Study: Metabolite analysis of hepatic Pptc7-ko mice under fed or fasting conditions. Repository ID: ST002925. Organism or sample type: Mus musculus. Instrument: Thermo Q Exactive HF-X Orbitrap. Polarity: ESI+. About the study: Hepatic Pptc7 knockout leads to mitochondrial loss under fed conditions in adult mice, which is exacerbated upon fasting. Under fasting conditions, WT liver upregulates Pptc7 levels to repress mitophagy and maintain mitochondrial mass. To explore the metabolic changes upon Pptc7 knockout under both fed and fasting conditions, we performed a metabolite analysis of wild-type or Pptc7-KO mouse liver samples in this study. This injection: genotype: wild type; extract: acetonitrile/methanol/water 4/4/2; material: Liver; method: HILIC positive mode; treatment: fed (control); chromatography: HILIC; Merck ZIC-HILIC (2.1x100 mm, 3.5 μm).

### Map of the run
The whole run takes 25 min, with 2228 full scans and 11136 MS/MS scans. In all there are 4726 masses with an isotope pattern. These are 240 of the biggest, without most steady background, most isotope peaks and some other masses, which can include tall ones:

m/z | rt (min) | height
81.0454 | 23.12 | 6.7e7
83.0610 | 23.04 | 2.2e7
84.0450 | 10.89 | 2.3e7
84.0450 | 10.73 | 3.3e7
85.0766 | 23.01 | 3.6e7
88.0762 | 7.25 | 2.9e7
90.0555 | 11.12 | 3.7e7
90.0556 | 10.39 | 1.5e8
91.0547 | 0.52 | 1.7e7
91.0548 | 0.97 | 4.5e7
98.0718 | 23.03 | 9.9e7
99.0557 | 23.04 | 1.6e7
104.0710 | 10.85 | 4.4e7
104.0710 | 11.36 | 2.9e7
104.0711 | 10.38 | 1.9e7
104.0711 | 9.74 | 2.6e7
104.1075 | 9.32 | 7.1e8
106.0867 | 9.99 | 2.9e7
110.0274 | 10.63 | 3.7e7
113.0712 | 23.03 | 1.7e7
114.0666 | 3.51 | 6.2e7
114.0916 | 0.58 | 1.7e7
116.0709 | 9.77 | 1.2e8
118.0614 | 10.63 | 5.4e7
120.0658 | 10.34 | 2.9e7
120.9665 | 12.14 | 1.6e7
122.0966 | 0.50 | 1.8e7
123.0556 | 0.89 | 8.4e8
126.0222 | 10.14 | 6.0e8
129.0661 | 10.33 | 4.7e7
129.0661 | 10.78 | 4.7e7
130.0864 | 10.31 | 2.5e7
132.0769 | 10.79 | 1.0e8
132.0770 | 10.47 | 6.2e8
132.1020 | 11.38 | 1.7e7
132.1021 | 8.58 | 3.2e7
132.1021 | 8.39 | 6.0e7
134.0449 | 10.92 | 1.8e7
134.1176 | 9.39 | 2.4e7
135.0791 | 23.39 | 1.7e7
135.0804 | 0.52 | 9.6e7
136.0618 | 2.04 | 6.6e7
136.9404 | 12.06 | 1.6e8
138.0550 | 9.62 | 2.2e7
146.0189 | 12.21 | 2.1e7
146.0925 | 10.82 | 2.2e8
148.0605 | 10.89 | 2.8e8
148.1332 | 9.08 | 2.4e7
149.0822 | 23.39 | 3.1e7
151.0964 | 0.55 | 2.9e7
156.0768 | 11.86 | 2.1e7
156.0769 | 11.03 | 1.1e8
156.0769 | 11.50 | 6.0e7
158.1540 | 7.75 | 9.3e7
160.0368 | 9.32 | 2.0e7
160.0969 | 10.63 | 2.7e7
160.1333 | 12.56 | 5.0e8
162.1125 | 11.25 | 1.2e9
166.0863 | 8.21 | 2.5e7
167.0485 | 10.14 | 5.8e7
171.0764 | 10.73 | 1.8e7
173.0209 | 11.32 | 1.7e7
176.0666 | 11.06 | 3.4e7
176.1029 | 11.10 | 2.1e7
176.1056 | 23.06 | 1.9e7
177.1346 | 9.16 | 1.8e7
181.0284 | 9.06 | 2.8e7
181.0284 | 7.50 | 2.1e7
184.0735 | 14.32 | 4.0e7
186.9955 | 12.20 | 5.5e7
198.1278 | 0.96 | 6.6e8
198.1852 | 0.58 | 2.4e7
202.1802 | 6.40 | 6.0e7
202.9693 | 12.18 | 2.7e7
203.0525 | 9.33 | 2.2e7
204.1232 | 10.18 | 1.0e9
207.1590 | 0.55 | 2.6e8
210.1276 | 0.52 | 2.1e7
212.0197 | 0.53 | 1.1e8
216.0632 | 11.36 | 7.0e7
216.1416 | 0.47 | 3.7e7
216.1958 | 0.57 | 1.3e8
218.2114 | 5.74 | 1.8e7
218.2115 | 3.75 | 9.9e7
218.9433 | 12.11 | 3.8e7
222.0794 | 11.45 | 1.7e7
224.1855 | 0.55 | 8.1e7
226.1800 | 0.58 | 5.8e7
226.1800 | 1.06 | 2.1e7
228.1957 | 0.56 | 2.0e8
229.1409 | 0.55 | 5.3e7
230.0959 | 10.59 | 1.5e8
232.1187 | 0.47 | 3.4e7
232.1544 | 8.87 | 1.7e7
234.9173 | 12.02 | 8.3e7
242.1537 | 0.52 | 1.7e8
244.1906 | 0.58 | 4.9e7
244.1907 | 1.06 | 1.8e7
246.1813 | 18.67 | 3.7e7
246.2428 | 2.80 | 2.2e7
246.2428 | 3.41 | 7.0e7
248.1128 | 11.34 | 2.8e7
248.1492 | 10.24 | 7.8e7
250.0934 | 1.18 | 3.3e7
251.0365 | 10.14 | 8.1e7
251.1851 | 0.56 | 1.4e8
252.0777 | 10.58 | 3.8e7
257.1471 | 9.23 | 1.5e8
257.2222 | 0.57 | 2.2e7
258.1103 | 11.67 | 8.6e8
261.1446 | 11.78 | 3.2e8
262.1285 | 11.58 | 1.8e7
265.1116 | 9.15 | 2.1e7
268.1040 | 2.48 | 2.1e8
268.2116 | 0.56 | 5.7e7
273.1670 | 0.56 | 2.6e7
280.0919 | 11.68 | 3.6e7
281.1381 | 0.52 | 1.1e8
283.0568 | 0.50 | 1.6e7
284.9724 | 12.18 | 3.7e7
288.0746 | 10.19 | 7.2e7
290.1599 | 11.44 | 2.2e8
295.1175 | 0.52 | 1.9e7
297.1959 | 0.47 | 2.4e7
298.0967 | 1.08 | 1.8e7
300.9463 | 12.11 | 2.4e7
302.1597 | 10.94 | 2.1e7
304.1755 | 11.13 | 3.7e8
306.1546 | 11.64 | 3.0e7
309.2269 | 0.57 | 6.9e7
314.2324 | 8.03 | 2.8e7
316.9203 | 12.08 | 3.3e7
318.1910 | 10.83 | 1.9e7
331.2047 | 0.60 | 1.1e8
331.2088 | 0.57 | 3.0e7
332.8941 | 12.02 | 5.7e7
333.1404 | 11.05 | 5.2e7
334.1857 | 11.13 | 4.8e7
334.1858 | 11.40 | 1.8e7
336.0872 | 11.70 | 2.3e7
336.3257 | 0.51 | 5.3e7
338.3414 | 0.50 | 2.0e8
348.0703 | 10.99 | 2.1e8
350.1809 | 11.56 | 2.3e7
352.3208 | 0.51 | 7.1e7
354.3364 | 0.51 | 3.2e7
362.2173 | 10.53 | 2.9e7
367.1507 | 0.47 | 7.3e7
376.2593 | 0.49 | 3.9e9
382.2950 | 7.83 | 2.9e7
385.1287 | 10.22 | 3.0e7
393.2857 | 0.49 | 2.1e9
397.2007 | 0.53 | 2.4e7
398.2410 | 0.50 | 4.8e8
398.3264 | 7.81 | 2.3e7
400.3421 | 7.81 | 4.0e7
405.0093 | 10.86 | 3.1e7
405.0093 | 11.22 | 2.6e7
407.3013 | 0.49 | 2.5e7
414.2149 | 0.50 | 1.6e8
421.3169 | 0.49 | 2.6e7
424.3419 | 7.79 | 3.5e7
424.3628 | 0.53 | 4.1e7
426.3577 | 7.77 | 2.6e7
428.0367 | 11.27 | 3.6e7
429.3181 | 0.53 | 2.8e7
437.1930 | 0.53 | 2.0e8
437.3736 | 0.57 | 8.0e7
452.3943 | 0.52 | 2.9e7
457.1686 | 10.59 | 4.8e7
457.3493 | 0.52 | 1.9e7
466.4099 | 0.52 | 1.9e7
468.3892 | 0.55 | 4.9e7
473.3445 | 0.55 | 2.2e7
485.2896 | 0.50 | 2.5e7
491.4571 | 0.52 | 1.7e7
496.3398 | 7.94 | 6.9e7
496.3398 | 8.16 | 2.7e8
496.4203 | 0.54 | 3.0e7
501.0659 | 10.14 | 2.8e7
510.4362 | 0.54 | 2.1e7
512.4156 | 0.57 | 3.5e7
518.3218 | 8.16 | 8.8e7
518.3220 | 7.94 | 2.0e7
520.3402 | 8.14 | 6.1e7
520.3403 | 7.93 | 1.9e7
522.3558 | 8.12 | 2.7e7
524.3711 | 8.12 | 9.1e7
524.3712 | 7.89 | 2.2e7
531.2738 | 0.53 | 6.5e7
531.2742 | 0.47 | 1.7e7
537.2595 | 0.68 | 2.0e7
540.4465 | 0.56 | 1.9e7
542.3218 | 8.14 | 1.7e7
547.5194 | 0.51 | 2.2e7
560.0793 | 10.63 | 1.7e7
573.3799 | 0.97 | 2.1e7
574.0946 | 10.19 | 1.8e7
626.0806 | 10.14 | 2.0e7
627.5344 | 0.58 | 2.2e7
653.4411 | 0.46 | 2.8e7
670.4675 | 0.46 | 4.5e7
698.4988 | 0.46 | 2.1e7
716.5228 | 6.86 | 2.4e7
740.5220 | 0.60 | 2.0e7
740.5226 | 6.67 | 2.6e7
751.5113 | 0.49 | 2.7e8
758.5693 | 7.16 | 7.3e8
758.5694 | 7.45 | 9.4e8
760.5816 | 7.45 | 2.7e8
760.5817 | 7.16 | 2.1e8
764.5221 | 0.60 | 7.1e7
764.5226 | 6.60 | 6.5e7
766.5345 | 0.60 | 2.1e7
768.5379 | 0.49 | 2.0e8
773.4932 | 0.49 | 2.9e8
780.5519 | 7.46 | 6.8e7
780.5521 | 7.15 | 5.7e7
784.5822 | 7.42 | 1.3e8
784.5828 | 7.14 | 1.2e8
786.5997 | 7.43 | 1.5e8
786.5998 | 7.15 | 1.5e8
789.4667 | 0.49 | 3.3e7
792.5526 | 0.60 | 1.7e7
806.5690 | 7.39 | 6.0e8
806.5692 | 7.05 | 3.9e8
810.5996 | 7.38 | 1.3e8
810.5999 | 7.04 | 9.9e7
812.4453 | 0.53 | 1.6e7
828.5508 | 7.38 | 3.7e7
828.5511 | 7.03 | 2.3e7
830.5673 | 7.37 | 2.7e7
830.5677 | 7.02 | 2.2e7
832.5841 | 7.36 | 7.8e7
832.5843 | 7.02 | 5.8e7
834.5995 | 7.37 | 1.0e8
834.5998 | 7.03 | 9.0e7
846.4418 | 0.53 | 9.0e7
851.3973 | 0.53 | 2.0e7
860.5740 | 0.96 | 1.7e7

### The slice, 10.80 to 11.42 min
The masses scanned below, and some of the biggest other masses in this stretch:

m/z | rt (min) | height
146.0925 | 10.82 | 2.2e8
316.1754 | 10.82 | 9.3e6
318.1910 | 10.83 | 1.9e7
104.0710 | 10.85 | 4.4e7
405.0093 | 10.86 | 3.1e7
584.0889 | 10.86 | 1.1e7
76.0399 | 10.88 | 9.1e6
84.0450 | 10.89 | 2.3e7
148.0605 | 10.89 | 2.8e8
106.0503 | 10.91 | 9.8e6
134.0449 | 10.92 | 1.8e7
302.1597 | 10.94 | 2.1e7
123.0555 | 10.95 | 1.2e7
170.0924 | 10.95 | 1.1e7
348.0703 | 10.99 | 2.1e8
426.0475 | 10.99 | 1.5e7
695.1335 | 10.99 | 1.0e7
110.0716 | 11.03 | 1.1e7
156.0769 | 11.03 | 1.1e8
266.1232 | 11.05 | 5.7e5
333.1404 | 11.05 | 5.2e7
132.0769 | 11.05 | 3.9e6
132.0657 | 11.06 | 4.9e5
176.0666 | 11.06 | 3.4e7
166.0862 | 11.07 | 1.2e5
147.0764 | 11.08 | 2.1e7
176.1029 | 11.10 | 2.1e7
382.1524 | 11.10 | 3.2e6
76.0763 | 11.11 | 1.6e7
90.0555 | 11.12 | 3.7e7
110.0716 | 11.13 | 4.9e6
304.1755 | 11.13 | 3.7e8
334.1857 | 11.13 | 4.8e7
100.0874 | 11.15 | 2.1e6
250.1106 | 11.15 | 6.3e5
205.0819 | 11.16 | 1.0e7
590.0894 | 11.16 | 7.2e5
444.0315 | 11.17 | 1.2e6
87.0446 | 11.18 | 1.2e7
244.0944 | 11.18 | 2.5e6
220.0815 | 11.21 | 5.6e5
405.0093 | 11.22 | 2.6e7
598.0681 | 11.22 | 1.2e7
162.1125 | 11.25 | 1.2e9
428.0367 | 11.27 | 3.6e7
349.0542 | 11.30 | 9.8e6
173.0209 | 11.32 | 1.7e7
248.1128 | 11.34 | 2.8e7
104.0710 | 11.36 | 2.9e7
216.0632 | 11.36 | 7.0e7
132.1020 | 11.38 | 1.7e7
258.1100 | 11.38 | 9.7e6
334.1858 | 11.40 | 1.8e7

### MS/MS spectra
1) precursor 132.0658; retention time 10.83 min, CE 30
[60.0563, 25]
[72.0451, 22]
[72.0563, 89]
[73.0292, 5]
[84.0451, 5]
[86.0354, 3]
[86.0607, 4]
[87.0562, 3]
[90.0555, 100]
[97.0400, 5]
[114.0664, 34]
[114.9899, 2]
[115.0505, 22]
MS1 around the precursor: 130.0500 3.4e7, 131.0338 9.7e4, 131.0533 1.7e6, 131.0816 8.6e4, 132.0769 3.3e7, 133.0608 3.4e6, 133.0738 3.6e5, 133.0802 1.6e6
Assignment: Neutral losses: C2H2O to 90.0555. Low-mass fragments fit 90.0555 C3H8NO2+, 72.0563 C2H6N3+, 72.0451 C3H6NO+. The spectrum may be mixed.

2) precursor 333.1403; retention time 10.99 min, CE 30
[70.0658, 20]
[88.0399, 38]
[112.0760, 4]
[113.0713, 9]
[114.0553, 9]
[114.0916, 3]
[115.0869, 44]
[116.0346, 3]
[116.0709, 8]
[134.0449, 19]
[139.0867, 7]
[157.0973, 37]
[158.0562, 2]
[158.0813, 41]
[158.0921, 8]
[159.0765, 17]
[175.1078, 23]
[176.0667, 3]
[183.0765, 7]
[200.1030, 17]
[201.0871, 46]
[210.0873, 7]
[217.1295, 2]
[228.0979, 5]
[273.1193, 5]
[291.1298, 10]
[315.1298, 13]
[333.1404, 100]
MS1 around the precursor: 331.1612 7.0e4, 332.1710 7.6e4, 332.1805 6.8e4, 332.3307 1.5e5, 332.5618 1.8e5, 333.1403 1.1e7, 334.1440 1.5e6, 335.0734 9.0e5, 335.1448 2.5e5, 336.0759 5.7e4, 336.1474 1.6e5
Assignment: C12H21N4O7+; most likely C12H20N4O7 as [M+H]+. No structure assigned. Likely class: Carboxylic acids and derivatives.
Ranked candidates for C12H20N4O7 [M+H]+:
CC(=O)NC(CCCNC(=N)NC(CC(=O)O)C(=O)O)C(=O)O (in silico): 22%
none of these: 78%
Annotated peaks:
333.1404: precursor
228.0979: C9H14N3O4+
217.1295: C8H17N4O3+
210.0873: C9H12N3O3+
201.0871: C8H13N2O4+
200.1030: C8H14N3O3+
183.0765: C8H11N2O3+
176.0667: C5H10N3O4+
175.1078: C7H15N2O3+
159.0765: C6H11N2O3+
158.0921: C6H12N3O2+
158.0813: C7H12NO3+
158.0562: C5H8N3O3+
157.0973: C7H13N2O2+
139.0867: C7H11N2O+
134.0449: C4H8NO4+
116.0709: C5H10NO2+
116.0346: C4H6NO3+
115.0869: C5H11N2O+
114.0916: C6H12NO+
114.0553: C5H8NO2+
113.0713: C5H9N2O+
112.0760: C6H10NO+
88.0399: C3H6NO2+
70.0658: C4H8N+

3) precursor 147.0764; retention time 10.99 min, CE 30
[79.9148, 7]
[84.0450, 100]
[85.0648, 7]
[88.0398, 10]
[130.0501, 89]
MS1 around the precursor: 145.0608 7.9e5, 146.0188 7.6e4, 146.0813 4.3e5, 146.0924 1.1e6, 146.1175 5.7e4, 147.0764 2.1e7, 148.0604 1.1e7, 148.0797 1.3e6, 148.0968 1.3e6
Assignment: The ion is C5H11N2O3+.
Ranked candidates for C5H10N2O3 [M+H]+:
Glutamine, NC(=O)CCC(N)C(=O)O: 11%
none of these: 89%
Annotated peaks:
130.0501: C5H8NO3+
88.0398: C3H6NO2+
84.0450: C4H6NO+

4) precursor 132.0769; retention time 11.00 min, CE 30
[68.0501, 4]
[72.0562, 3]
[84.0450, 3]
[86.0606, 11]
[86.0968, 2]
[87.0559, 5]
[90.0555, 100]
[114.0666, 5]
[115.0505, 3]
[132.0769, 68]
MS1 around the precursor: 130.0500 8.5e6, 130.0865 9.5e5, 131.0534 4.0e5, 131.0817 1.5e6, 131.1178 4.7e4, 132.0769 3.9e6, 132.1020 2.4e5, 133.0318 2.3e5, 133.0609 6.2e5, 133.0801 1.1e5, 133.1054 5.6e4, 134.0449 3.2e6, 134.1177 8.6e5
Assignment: Creatine, C4H9N3O2, [M+H]+, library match (level 2). SMILES CN(CC(=O)O)C(=N)N. Compound class: Organic acids and derivatives / Carboxylic acids and derivatives.
Annotated peaks:
132.0769: precursor
115.0505: C4H7N2O2+
114.0666: C4H8N3O+
90.0555: C3H8NO2+
87.0559: C3H7N2O+

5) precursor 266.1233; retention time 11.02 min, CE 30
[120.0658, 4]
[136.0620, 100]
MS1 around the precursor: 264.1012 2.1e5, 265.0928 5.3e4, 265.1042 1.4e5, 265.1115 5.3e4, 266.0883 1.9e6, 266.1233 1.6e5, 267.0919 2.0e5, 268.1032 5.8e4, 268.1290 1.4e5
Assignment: C10H20NO7+; most likely C10H19NO7 as [M+H]+. No structure assigned. A better scan would help confirm this. The spectrum may be mixed.
Ranked candidates for C10H19NO7 [M+H]+:
CCC(NC(C=O)C(O)C(O)C(O)CO)C(=O)O: 12%
O=CC(NCCCC(=O)O)C(O)C(O)C(O)CO (in silico): 6%
CC(CC(=O)O)NC(C=O)C(O)C(O)C(O)CO (in silico): 4%
none of these: 78%
Annotated peaks:
136.0620: C4H10NO4+
120.0658: C4H10NO3+

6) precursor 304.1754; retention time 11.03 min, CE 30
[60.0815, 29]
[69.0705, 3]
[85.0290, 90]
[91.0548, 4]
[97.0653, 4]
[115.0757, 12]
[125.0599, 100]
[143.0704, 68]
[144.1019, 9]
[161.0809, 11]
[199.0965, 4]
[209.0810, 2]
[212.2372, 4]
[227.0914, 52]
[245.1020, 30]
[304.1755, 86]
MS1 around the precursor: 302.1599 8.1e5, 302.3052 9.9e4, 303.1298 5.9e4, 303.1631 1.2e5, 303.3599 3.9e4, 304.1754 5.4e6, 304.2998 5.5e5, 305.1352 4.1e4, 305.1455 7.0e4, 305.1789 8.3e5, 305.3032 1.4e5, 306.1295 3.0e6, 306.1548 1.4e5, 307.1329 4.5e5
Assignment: Fragments are those of a acylcarnitine. Mass fits CAR 7:1;O2, C14H25NO6, as [M+H]+. The places of the oxygens and of any double bond are not determined.
Annotated peaks:
304.1755: precursor
245.1020: C11H17O6+
227.0914: C11H15O5+
161.0809: C7H13O4+
144.1019: C7H14NO2+
143.0704: C7H11O3+
125.0599: C7H9O2+
115.0757: C6H11O2+
97.0653: C6H9O+
91.0548: C7H7+
85.0290: C4H5O2+
60.0815: C3H10N+

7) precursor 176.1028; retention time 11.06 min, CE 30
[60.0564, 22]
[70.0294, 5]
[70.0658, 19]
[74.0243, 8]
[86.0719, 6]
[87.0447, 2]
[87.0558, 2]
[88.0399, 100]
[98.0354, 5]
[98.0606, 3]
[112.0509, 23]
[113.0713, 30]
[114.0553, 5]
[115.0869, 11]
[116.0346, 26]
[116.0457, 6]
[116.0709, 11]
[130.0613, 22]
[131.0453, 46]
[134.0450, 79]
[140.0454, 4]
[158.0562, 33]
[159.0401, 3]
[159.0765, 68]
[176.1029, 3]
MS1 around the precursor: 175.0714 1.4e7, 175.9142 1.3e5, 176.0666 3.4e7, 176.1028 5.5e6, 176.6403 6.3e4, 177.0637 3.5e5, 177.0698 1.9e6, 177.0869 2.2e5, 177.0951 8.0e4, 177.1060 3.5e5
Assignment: Likely Citrulline, NC(=O)NCCCC(N)C(=O)O (C6H13N3O3, [M+H]+). Likely class: Carboxylic acids and derivatives. A better scan would help confirm this. The spectrum may be mixed.
Ranked candidates for C6H13N3O3 [M+H]+:
Citrulline, NC(=O)NCCCC(N)C(=O)O: 89%
none of these: 11%
Annotated peaks:
176.1029: precursor
159.0765: C6H11N2O3+
131.0453: C4H7N2O3+
130.0613: C4H8N3O2+
116.0709: C5H10NO2+
116.0457: C3H6N3O2+
116.0346: C4H6NO3+
115.0869: C5H11N2O+
113.0713: C5H9N2O+
112.0509: C4H6N3O+
98.0354: C3H4N3O+
88.0399: C3H6NO2+
86.0719: C3H8N3+
74.0243: C2H4NO2+
70.0658: C4H8N+
70.0294: C3H4NO+

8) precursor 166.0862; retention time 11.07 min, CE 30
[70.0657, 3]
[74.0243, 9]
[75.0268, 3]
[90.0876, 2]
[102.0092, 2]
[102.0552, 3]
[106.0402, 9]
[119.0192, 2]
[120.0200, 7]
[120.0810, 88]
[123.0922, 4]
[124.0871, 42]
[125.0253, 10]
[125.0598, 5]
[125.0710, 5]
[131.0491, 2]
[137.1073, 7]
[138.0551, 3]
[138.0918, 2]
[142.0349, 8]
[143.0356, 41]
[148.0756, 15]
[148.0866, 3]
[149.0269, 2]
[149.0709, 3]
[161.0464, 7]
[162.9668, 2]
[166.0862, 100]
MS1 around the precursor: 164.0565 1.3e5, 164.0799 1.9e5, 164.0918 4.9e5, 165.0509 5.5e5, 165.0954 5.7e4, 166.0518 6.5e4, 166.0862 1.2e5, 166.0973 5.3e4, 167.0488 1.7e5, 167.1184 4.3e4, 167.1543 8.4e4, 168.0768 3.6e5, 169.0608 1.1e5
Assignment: Tentatively Phenylalanine, NC(Cc1ccccc1)C(=O)O or a related isomer (C9H11NO2, [M+H]+).
Ranked candidates for C9H11NO2 [M+H]+:
Phenylalanine, NC(Cc1ccccc1)C(=O)O: 43%
none of these: 57%
Annotated peaks:
166.0862: precursor
148.0756: C9H10NO+
125.0598: C7H9O2+
120.0810: C8H10N+
74.0243: C2H4NO2+

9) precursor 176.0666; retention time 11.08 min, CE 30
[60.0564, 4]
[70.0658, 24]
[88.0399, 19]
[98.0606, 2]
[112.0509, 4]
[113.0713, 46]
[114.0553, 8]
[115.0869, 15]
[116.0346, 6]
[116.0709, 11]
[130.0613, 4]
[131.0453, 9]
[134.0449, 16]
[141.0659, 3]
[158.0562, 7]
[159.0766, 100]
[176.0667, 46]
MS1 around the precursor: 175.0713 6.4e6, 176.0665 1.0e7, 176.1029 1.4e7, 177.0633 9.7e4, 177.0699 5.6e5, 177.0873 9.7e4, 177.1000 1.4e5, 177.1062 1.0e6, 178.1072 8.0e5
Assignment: [M+H]+ of C5H9N3O4; best candidate, uncertain: Guanidinosuccinate, N=C(N)NC(CC(=O)O)C(=O)O. The spectrum may be mixed.

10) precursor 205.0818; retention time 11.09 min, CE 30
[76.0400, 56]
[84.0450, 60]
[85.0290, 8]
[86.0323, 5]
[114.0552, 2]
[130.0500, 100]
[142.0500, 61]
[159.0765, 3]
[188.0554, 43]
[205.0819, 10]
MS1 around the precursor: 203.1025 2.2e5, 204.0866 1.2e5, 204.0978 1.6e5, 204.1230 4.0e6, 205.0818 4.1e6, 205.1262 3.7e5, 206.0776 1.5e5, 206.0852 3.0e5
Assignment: Putatively Glutamylglycine (C7H12N2O5, [M+H]+): NC(CCC(=O)NCC(=O)O)C(=O)O. Compound class: Carboxylic acids and derivatives.
Annotated peaks:
205.0819: precursor
188.0554: C7H10NO5+
159.0765: C6H11N2O3+
142.0500: C6H8NO3+
130.0500: C5H8NO3+
114.0552: C5H8NO2+
84.0450: C4H6NO+
76.0400: C2H6NO2+

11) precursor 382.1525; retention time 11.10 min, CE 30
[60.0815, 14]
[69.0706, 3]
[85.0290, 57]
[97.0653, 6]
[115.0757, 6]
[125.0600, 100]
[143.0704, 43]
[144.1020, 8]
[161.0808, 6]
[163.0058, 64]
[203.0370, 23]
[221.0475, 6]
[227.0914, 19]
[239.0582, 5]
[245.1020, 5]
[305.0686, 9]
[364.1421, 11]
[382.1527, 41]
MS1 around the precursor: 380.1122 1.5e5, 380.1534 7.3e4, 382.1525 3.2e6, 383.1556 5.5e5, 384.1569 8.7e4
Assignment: Low-mass fragments fit 144.1020 C7H14NO2+, 143.0704 C7H11O3+, 125.0600 C7H9O2+, 115.0757 C6H11O2+, 97.0653 C6H9O+, 85.0290 C4H5O2+. Ranked ion formulas (unconfirmed): C17H25N3O5P+, score 0.37.

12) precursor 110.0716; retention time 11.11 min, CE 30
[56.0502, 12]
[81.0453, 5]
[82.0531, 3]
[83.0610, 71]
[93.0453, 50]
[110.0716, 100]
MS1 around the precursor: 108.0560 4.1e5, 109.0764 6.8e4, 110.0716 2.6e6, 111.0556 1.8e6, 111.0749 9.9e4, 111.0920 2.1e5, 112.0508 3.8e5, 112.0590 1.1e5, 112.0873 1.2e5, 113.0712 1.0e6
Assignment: The ion is C5H8N3+. May be an in-source fragment.
Annotated peaks:
110.0716: precursor
93.0453: C5H5N2+
83.0610: C4H7N2+
81.0453: C4H5N2+
56.0502: C3H6N+

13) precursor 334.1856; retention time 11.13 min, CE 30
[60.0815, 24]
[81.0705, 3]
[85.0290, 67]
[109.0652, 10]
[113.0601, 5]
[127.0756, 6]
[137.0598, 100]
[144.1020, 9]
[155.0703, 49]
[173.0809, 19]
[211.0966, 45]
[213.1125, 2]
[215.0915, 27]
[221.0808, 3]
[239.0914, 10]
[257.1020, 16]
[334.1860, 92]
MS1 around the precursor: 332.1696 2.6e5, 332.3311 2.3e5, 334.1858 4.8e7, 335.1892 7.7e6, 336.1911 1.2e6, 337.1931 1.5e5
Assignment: Tentatively the lipid CAR 8:1;O3 (C15H27NO7, [M+H]+).
Annotated peaks:
334.1860: precursor
257.1020: C12H17O6+
239.0914: C12H15O5+
215.0915: C10H15O5+
173.0809: C8H13O4+
155.0703: C8H11O3+
144.1020: C7H14NO2+
137.0598: C8H9O2+
127.0756: C7H11O2+
113.0601: C6H9O2+
109.0652: C7H9O+
85.0290: C4H5O2+
60.0815: C3H10N+

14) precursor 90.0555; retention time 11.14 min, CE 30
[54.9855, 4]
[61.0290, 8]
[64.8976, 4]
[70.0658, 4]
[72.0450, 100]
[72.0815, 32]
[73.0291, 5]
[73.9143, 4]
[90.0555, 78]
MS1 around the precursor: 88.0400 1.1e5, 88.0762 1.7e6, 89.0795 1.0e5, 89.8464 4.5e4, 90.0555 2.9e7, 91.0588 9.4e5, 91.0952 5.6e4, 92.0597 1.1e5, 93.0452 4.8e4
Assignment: C3H8NO2+; most likely C3H7NO2 as [M+H]+. No structure assigned.
Ranked candidates for C3H7NO2 [M+H]+:
Alanine, CC(N)C(=O)O: 18%
1-amino-1-hydroxypropan-2-one, CC(=O)C(N)O: 6%
Lactamide, CC(O)C(N)=O: 3%
none of these: 73%
Annotated peaks:
90.0555: precursor
73.0291: C3H5O2+
72.0450: C3H6NO+
61.0290: C2H5O2+

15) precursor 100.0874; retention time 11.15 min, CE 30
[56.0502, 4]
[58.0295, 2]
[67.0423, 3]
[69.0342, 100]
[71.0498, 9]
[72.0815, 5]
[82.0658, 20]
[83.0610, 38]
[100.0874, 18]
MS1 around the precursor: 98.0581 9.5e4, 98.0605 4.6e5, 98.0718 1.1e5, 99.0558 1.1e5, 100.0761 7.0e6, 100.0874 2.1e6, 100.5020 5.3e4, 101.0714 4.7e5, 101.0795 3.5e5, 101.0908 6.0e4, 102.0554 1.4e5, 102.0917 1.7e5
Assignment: Neutral losses: NH3 to 83.0610. Low-mass fragments fit 83.0610 C4H7N2+, 72.0815 C4H10N+, 71.0498 C4H7O+. The spectrum may be mixed.

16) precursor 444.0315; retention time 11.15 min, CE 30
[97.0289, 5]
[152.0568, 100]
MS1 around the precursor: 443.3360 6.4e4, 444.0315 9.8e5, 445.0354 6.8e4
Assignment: Likely Guanosine diphosphate, Nc1nc(=O)c2ncn(C3OC(COP(=O)(O)OP(=O)(O)O)C(O)C3O)c2[nH]1 (C10H15N5O11P2, [M+H]+). Likely class: Purine nucleotides.
Ranked candidates for C10H15N5O11P2 [M+H]+:
Guanosine diphosphate, Nc1nc(=O)c2ncn(C3OC(COP(=O)(O)OP(=O)(O)O)C(O)C3O)c2[nH]1: 74%
none of these: 26%
Annotated peaks:
97.0289: C5H5O2+

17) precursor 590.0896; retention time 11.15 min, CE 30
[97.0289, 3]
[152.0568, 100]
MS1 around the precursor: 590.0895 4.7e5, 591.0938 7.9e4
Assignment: Likely GDP-L-fucose, CC1OC(OP(=O)(O)OP(=O)(O)OCC2OC(n3cnc4c(=O)[nH]c(N)nc43)C(O)C2O)C(O)C(O)C1O or a close isomer (C16H25N5O15P2, [M+H]+). Likely class: Purine nucleotides.

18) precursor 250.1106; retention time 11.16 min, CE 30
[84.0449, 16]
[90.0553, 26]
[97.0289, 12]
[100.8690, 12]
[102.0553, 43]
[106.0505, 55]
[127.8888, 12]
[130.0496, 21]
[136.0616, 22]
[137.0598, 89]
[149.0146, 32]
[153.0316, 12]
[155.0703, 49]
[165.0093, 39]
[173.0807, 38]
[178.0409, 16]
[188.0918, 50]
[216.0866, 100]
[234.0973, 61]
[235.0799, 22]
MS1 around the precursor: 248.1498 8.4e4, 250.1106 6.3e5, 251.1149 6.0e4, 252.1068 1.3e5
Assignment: Tentative composition C10H18NO6+. What was isolated is the M+2 isotope of that ion.

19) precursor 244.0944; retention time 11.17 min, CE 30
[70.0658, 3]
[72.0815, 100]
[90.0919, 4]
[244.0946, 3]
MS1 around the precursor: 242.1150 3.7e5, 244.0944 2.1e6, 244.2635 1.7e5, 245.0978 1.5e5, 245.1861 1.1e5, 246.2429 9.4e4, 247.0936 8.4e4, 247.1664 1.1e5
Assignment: [M+H]+ of C7H18NO6P; best candidate, uncertain: CN(C)CCOP(=O)(O)OCC(O)CO. Likely class: Organic phosphoric acids and derivatives.
Ranked candidates for C7H18NO6P [M+H]+:
CN(C)CCOP(=O)(O)OCC(O)CO: 53%
none of these: 47%
Annotated peaks:
244.0946: precursor
90.0919: C4H12NO+
72.0815: C4H10N+

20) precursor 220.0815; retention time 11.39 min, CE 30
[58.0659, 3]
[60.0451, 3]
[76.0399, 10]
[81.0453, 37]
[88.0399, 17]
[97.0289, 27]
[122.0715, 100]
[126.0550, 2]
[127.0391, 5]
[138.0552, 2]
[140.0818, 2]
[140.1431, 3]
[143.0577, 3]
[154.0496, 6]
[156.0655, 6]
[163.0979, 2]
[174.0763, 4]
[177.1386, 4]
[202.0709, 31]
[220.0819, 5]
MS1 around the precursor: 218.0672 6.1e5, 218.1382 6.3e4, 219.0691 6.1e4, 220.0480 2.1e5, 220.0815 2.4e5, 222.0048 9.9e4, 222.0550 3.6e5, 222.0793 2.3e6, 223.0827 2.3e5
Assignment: The ion is C8H14NO6+. Some main peaks are unassigned, so the spectrum may be mixed.

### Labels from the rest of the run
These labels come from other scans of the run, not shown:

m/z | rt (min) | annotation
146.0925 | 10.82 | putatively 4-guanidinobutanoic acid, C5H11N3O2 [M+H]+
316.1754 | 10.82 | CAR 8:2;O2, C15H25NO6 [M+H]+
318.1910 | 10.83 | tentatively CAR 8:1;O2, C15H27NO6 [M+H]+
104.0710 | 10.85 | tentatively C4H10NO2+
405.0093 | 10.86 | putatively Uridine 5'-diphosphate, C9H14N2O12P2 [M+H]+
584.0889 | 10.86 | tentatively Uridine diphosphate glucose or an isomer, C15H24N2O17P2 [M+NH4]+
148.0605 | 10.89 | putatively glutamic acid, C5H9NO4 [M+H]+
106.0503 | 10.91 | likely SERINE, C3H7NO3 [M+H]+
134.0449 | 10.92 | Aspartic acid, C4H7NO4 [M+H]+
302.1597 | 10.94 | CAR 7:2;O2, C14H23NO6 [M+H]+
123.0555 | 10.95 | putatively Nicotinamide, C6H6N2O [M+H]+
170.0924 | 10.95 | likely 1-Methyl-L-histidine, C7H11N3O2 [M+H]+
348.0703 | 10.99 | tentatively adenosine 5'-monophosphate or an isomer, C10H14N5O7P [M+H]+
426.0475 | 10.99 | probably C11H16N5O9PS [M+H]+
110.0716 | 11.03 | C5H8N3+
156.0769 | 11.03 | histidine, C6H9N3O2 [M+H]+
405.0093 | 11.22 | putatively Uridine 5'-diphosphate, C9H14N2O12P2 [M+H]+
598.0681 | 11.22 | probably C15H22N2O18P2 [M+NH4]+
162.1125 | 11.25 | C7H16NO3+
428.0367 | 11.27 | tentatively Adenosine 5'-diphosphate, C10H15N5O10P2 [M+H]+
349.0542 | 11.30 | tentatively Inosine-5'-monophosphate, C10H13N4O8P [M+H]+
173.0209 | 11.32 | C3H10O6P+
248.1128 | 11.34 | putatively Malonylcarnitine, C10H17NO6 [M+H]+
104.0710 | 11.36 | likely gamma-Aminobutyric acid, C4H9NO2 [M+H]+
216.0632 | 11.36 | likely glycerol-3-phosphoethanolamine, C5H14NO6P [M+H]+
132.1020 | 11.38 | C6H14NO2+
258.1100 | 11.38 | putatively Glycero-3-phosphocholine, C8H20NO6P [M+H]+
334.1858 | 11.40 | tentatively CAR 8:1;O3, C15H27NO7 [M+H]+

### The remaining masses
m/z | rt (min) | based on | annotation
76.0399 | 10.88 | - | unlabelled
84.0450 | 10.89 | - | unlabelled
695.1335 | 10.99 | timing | probably [2M+H]+ of the molecule that gives 348.0703 (tentatively adenosine 5'-monophosphate or an isomer)
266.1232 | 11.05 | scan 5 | probably C10H19NO7 [M+H]+ (the spectrum may be mixed)
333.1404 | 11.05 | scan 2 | probably C12H20N4O7 [M+H]+
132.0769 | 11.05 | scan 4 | putatively Creatine, C4H9N3O2 [M+H]+
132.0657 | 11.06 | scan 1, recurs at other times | unlabelled (perhaps background, or a peak's tail)
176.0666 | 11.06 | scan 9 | tentatively Guanidinosuccinate, C5H9N3O4 [M+H]+ (the spectrum may be mixed)
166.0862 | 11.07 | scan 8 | tentatively Phenylalanine or an isomer, C9H11NO2 [M+H]+
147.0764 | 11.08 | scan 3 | C5H11N2O3+
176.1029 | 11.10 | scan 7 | likely Citrulline, C6H13N3O3 [M+H]+ (the spectrum may be mixed)
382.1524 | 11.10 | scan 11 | unlabelled
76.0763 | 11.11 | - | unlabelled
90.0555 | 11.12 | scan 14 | probably C3H7NO2 [M+H]+
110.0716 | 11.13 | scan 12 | C5H8N3+
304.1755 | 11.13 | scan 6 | CAR 7:1;O2, C14H25NO6 [M+H]+
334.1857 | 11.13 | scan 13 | tentatively CAR 8:1;O3, C15H27NO7 [M+H]+
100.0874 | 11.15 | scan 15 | unlabelled
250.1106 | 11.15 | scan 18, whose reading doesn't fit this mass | unlabelled
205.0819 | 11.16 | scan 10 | putatively Glutamylglycine, C7H12N2O5 [M+H]+
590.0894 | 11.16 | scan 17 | likely GDP-L-fucose or an isomer, C16H25N5O15P2 [M+H]+
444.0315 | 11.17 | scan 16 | likely Guanosine diphosphate, C10H15N5O11P2 [M+H]+
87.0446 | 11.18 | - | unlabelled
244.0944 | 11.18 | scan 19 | tentatively CN(C)CCOP(=O)(O)OCC(O)CO, C7H18NO6P [M+H]+
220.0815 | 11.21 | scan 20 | probably C8H14NO6+ (the spectrum may be mixed)

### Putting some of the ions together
- At 10.99 min, 2 masses probably come from one molecule, tentatively adenosine 5'-monophosphate or an isomer (C10H14N5O7P): 348.0703 [M+H]+ and 695.1335 [2M+H]+.